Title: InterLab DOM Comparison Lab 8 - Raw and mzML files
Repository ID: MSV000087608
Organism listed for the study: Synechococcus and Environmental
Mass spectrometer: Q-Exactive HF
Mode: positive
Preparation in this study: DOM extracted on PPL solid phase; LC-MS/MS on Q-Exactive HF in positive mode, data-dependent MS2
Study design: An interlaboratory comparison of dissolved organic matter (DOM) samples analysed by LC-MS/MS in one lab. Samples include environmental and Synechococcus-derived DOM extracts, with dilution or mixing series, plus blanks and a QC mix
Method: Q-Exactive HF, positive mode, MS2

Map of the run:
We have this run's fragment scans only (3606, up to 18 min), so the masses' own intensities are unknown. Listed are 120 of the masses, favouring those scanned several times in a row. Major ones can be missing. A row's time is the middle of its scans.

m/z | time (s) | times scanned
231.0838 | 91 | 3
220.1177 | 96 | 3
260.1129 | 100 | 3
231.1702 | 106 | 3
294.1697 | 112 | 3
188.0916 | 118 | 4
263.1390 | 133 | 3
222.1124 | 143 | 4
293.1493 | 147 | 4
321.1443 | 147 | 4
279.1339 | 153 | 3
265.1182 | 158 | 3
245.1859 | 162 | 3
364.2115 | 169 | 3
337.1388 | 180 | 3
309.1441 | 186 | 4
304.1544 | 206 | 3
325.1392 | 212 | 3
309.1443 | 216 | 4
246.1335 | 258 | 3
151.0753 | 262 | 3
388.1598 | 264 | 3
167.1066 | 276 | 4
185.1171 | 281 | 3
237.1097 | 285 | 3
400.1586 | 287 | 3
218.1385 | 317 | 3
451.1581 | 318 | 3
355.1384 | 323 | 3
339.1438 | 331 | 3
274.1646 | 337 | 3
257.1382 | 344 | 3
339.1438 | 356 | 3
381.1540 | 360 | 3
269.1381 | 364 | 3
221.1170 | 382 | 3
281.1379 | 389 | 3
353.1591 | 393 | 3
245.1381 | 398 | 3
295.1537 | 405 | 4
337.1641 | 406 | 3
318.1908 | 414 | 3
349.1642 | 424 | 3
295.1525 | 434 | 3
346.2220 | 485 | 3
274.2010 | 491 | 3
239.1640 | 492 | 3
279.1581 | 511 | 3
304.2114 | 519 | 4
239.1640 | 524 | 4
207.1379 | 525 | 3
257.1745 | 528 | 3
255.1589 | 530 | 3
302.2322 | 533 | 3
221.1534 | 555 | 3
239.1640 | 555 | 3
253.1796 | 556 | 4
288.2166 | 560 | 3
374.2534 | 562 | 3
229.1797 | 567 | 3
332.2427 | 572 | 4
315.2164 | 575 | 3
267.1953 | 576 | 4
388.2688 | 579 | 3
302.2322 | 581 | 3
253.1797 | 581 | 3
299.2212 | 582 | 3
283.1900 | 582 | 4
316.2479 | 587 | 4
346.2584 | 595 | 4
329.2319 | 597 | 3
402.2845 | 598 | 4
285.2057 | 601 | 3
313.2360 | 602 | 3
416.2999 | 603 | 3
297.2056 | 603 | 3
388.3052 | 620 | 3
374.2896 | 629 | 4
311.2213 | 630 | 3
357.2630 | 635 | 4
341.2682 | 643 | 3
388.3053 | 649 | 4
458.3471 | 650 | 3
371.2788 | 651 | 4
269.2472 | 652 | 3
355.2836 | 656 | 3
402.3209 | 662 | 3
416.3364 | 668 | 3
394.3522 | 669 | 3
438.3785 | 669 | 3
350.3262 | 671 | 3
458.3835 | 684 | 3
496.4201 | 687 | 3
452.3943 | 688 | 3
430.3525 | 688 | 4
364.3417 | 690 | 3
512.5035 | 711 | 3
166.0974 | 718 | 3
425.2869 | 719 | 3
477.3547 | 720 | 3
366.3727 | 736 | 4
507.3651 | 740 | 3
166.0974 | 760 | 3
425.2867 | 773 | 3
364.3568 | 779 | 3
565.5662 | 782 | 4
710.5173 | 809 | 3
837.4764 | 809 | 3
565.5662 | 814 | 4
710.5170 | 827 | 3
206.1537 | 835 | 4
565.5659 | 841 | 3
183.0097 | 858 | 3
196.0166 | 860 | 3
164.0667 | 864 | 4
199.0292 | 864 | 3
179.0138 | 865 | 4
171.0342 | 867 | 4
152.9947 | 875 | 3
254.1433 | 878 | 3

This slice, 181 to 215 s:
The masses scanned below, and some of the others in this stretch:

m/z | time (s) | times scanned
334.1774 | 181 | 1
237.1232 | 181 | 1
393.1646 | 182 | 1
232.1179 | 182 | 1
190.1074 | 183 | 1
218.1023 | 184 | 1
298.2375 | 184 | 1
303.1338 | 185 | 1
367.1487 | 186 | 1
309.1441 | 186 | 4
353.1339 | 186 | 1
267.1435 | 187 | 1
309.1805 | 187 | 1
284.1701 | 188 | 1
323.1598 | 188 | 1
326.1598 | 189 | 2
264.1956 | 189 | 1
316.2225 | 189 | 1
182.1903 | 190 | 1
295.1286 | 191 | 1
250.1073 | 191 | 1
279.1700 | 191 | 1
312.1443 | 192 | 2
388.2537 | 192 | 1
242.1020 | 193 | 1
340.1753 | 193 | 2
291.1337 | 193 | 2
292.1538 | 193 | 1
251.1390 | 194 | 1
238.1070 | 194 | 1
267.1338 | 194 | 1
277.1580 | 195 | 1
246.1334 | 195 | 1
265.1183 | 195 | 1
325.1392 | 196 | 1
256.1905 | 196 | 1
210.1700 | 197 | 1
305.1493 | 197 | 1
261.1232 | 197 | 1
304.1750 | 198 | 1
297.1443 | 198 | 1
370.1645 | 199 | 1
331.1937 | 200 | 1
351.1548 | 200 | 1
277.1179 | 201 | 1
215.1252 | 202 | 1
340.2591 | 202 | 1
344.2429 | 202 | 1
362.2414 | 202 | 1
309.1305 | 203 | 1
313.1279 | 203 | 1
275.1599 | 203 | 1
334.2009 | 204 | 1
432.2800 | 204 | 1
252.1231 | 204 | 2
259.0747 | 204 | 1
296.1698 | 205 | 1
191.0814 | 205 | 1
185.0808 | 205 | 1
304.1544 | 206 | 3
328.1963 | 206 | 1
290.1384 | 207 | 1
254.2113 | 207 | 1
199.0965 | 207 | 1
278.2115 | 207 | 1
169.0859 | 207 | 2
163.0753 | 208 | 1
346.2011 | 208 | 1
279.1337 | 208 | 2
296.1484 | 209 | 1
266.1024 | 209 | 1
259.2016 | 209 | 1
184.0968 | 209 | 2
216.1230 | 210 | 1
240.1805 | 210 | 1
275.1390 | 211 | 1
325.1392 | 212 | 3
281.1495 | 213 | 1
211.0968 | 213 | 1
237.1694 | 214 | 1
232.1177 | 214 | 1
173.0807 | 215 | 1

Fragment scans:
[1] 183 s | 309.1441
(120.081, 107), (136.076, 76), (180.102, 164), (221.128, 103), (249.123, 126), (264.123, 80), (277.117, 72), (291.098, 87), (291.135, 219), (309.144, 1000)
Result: Likely formula C15H20N2O5 ([M+H]+, ion C15H21N2O5+).

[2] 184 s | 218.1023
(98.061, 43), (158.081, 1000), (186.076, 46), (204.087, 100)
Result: Composition C9H16NO5+; not identified further. Likely class: Carboxylic acids and derivatives.

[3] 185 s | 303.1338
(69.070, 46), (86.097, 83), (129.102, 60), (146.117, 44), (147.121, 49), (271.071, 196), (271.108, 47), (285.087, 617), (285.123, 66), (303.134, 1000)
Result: Peaks explained: 285.123 C16H17N2O3+, 129.102 C6H13N2O+, 86.097 C5H12N+. Tentative composition C16H19N2O4+.

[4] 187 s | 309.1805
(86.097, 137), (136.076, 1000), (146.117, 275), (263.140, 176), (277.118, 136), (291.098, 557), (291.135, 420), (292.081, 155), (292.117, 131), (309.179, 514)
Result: Assigned ions: 263.140 C14H19N2O3+, 146.117 C7H16NO2+, 136.076 C8H10NO+. Likely formula C16H24N2O4 ([M+H]+, ion C16H25N2O4+). Likely class: Carboxylic acids and derivatives.

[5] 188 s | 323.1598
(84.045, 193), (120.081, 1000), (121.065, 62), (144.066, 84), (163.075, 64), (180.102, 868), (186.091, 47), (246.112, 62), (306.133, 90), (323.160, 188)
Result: Composition C16H23N2O5+; not identified further. Likely class: Carboxylic acids and derivatives.

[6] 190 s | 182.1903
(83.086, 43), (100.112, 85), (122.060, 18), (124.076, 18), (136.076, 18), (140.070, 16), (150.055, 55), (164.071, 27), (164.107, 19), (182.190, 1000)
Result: Composition C12H24N+; not identified further.

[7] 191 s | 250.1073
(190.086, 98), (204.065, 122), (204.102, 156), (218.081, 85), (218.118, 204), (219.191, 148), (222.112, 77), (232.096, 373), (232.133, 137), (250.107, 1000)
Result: Tentative composition C13H16NO4+. This scan alone may not settle the call.

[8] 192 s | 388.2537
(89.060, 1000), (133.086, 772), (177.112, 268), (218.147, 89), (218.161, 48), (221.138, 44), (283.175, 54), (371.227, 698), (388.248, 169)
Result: Fragment formulas: 371.227 C16H35O9+, 283.175 C12H27O7+, 177.112 C8H17O4+, 133.086 C6H13O3+, 89.060 C4H9O2+. Best structure, with high confidence: Octaethylene glycol, OCCOCCOCCOCCOCCOCCOCCOCCO (C16H34O9, [M+NH4]+). Likely class: Organooxygen compounds.
Structure candidates for C16H34O9 [M+NH4]+, most likely first: Octaethylene glycol, OCCOCCOCCOCCOCCOCCOCCOCCO (0.91); not listed (0.09)

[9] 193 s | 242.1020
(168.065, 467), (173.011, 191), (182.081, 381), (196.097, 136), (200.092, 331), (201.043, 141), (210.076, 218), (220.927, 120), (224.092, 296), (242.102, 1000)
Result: Composition C11H16NO5+; not identified further.

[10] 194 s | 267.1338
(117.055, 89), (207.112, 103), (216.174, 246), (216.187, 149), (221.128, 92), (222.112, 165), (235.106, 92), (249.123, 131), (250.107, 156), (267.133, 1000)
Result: Fragment formulas: 250.107 C13H16NO4+, 249.123 C13H17N2O3+, 222.112 C12H16NO3+, 207.112 C11H15N2O2+, 117.055 C5H9O3+. Tentative composition C13H19N2O4+.

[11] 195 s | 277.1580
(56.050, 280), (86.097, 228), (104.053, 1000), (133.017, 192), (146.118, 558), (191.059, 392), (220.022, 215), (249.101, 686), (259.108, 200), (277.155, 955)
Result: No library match. Formula: undetermined. By mass alone: 146.118 C7H16NO2+, 86.097 C5H12N+. Commonly read as 86.097 (leucine or isoleucine immonium), though other structures fit.

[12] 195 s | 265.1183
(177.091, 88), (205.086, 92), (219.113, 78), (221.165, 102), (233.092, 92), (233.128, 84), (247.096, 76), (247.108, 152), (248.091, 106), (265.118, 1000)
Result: Composition C13H17N2O4+; not identified further.

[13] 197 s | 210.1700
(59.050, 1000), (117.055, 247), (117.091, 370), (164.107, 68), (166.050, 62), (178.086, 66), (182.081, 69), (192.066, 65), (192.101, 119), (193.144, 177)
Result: Likely formula C9H20O4 ([M+NH4]+, ion C9H24NO4+). Likely class: Organooxygen compounds.

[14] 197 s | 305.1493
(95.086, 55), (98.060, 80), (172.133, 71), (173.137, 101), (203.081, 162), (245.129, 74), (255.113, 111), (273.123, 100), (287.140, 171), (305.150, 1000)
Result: Composition C16H21N2O4+; not identified further.

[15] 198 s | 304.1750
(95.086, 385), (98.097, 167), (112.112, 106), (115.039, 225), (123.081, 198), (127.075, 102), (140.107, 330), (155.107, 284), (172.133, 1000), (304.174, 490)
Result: Composition C14H26NO6+; not identified further.

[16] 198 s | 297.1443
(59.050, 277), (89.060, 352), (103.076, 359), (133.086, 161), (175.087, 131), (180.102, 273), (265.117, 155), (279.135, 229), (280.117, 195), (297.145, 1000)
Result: Assigned product ions: 103.076 C5H11O2+, 89.060 C4H9O2+. Composition C14H21N2O5+; not identified further.

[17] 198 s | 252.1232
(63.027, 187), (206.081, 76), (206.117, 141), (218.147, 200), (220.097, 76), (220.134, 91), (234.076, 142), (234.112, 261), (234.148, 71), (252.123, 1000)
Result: Composition C13H18NO4+; not identified further.

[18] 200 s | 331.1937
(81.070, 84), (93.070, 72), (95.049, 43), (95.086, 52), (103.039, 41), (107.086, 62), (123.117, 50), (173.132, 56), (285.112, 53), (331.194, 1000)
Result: Formula C17H30O4S ([M+H]+), rings plus double bonds: 3. No structure assigned.

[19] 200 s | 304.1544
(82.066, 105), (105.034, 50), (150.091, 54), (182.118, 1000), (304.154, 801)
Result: Neutral formula C17H21NO4 ([M+H]+); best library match Cocaine, SMILES COC(=O)C1C(OC(=O)c2ccccc2)CC2CCC1N2C. Belongs to Benzenoids > Benzene and substituted derivatives.

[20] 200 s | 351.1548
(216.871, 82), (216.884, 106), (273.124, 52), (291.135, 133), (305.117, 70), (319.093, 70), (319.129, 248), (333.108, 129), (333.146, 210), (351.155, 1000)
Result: Fragment formulas: 319.129 C16H19N2O5+, 291.135 C15H19N2O4+, 273.124 C15H17N2O3+. Composition C17H23N2O6+; not identified further.

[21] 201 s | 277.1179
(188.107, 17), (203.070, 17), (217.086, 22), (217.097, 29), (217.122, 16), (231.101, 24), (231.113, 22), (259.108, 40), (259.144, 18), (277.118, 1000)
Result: Likely formula C14H16N2O4 ([M+H]+, ion C14H17N2O4+).
Structure candidates for C14H16N2O4 [M+H]+, most likely first: O=C(O)CC(NCCc1c[nH]c2ccccc12)C(=O)O (0.15); not listed (0.85)

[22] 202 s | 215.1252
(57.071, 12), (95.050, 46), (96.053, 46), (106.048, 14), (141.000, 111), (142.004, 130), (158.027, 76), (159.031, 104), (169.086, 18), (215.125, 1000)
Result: Comes out with scan 13, and together they fit one molecule, C9H20O4, as [M+NH4]+ there and [M+Na]+ here. That would make the ion C9H20NaO4+.

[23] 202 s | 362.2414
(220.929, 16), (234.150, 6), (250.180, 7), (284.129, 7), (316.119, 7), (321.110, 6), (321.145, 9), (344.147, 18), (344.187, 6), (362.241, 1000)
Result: Composition C18H33N3NaO3+; not identified further. Another ion of the same compound would help confirm this.

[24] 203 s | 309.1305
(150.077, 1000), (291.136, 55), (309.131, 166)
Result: Likely formula C12H16N6O4 ([M+H]+, ion C12H17N6O4+). Likely class: Purine nucleosides.
Structure candidates for C12H16N6O4 [M+H]+, most likely first: CNC(=O)C1OC(n2cnc3c(NC)ncnc32)C(O)C1O (0.27); not listed (0.73)

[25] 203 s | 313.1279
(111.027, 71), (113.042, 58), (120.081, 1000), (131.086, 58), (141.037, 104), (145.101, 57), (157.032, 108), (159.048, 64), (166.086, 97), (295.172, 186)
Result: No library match. Formula: undetermined. By mass alone: 145.101 C11H13+, 131.086 C10H11+, 120.081 C8H10N+. Commonly read as 120.081 (phenylalanine immonium), though other structures fit.

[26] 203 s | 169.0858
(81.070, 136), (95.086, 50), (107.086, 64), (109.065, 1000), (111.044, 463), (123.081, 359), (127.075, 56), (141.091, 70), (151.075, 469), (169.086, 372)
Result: Fragments: 151.075 C9H11O2+, 123.081 C8H11O+, 111.044 C6H7O2+, 109.065 C7H9O+. Composition C9H13O3+; not identified further.

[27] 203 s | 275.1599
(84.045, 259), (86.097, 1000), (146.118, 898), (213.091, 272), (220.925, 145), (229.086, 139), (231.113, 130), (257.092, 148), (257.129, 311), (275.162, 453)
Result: Likely formula C12H22N2O5 ([M+H]+, ion C12H23N2O5+). Likely class: Carboxylic acids and derivatives. This scan alone may not settle the call.
Structure candidates for C12H22N2O5 [M+H]+, most likely first: COC(=O)C(CC(C)C)NC(=O)CCC(N)C(=O)O (in silico) (0.20); not listed (0.80)

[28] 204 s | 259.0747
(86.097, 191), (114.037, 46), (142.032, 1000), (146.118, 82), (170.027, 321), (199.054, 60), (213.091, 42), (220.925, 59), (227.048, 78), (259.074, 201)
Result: Assigned ions: 170.027 C7H8NO2S+, 142.032 C6H8NOS+, 86.097 C5H12N+. Likely formula C10H14N2O4S ([M+H]+, ion C10H15N2O4S+). Likely class: Carboxylic acids and derivatives.

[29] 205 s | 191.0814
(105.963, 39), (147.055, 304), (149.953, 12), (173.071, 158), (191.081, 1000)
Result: Composition C10H11N2O2+; not identified further.

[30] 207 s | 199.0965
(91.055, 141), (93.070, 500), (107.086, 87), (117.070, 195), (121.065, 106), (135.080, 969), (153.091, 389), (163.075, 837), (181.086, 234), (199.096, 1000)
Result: Composition C10H15O4+; not identified further.

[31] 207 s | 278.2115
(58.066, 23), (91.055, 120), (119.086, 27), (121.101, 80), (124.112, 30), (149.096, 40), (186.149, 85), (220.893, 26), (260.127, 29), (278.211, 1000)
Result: Assigned ions: 186.149 C10H20NO2+, 149.096 C10H13O+, 121.101 C9H13+, 91.055 C7H7+. Composition C17H28NO2+; not identified further.
Structure candidates, most likely first: C[N+](C)(CCCCCCCC(=O)O)Cc1ccccc1 as [M]+ (in silico) (0.12); 10-(benzylamino)decanoic acid, O=C(O)CCCCCCCCCNCc1ccccc1 as [M+H]+ (0.03); not listed (0.85)

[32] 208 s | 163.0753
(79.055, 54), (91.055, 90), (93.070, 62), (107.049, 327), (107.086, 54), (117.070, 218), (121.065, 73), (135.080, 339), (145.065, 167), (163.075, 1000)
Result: Composition C10H11O2+; not identified further.

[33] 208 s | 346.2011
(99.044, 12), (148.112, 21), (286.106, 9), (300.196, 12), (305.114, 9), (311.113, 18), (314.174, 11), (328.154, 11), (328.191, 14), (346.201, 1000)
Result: Composition C20H28NO4+; not identified further.

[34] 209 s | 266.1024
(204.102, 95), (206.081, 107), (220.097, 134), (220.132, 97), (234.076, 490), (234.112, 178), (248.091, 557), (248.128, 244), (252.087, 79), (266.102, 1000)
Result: Composition C13H16NO5+; not identified further.

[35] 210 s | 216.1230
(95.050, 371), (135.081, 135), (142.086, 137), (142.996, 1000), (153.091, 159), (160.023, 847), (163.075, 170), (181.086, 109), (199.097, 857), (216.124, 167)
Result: Fragments: 199.097 C10H15O4+, 163.075 C10H11O2+, 153.091 C9H13O2+, 142.086 C7H12NO2+, 135.081 C9H11O+, 95.050 C6H7O+. Composition C10H18NO4+; not identified further.

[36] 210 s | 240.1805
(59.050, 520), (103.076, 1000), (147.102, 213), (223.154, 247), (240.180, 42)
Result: Fragments: 223.154 C10H23O5+, 147.102 C7H15O3+, 103.076 C5H11O2+, 59.050 C3H7O+. Best structure, with high confidence: Tetraglyme, COCCOCCOCCOCCOC (C10H22O5, [M+NH4]+). Likely class: Organooxygen compounds.
Structure candidates for C10H22O5 [M+NH4]+, most likely first: Tetraglyme, COCCOCCOCCOCCOC (0.91); not listed (0.09)

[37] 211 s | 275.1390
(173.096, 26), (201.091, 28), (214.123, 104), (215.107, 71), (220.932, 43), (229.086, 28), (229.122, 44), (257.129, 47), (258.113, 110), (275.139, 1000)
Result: Composition C15H19N2O3+; not identified further.

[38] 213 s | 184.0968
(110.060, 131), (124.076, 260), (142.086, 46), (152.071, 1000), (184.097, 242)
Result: Assigned product ions: 152.071 C8H10NO2+, 124.076 C7H10NO+, 110.060 C6H8NO+. Likely formula C9H13NO3 ([M+H]+, ion C9H14NO3+).

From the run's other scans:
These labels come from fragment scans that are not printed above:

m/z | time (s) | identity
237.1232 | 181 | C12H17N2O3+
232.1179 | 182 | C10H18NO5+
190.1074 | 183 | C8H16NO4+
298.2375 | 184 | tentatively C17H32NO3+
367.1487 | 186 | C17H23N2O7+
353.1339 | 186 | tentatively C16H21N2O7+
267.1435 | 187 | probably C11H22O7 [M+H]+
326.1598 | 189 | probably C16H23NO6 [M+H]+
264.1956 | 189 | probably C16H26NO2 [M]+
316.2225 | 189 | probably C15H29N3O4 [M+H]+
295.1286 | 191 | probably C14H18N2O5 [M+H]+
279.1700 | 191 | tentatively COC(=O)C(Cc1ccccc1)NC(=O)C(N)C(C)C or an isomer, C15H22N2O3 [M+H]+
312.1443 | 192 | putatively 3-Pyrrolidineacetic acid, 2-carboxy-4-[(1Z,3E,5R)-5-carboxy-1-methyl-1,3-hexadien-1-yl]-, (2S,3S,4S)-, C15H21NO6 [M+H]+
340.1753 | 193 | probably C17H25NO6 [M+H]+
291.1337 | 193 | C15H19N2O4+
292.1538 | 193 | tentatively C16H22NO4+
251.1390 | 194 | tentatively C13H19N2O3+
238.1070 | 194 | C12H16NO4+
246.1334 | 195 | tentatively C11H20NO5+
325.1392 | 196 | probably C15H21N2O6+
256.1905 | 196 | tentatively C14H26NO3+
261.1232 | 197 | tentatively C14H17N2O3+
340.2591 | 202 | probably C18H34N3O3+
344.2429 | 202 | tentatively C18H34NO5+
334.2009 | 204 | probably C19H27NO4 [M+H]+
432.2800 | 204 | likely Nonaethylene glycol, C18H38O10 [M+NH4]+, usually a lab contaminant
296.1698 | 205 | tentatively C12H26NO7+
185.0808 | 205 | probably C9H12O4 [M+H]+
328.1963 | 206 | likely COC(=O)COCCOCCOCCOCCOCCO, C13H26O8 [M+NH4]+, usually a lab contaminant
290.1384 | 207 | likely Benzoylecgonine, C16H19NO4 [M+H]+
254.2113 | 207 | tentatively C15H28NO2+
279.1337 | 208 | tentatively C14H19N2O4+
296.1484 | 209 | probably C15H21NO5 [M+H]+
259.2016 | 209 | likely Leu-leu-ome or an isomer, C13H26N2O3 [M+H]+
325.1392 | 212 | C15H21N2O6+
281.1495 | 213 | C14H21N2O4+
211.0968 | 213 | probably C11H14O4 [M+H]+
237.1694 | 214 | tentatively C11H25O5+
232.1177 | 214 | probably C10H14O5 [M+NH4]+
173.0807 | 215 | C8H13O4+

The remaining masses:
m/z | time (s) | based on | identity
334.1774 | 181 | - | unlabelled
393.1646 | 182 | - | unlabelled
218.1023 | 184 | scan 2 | C9H16NO5+
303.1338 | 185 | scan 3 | tentatively C16H19N2O4+
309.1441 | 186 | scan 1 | probably C15H20N2O5 [M+H]+
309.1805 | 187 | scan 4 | probably C16H24N2O4 [M+H]+
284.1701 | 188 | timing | probably [M+NH4]+ of the molecule that gives 267.1435 (C11H22O7)
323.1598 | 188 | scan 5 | C16H23N2O5+
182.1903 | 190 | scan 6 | probably C12H24N+
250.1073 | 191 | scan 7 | tentatively C13H16NO4+
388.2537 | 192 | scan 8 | Octaethylene glycol, C16H34O9 [M+NH4]+, usually a lab contaminant
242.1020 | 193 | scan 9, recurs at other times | C11H16NO5+ (perhaps background, or a peak's tail)
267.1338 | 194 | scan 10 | tentatively C13H19N2O4+
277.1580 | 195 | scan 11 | unlabelled
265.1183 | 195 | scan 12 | C13H17N2O4+
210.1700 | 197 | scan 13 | probably C9H20O4 [M+NH4]+
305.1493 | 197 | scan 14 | C16H21N2O4+
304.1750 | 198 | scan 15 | C14H26NO6+
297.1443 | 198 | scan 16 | C14H21N2O5+
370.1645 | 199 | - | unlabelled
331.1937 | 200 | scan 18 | probably C17H30O4S [M+H]+
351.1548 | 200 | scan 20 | C17H23N2O6+
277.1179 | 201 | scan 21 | probably C14H16N2O4 [M+H]+
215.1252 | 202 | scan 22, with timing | probably [M+Na]+ of the molecule that gives 210.1700 (C9H20O4)
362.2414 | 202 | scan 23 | probably C18H33N3NaO3+
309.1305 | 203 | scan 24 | probably C12H16N6O4 [M+H]+
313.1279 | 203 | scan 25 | unlabelled
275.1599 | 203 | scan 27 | probably C12H22N2O5 [M+H]+
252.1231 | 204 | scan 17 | C13H18NO4+
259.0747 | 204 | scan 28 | probably C10H14N2O4S [M+H]+
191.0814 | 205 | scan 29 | C10H11N2O2+
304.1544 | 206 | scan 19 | putatively Cocaine, C17H21NO4 [M+H]+
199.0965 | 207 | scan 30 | C10H15O4+
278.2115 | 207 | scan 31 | C17H28NO2+
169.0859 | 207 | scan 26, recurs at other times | C9H13O3+ (perhaps background, or a peak's tail)
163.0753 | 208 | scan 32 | C10H11O2+
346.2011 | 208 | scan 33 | C20H28NO4+
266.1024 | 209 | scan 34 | C13H16NO5+
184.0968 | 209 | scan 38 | probably C9H13NO3 [M+H]+
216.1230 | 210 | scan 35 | C10H18NO4+
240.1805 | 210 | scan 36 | Tetraglyme, C10H22O5 [M+NH4]+, usually a lab contaminant
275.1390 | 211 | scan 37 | C15H19N2O3+

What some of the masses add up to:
- At 187 s, 2 masses probably come from one molecule, C11H22O7: 267.1435 [M+H]+ and 284.1701 [M+NH4]+.
- At 197 s, 2 masses probably come from one molecule, C9H20O4: 210.1700 [M+NH4]+ and 215.1252 [M+Na]+.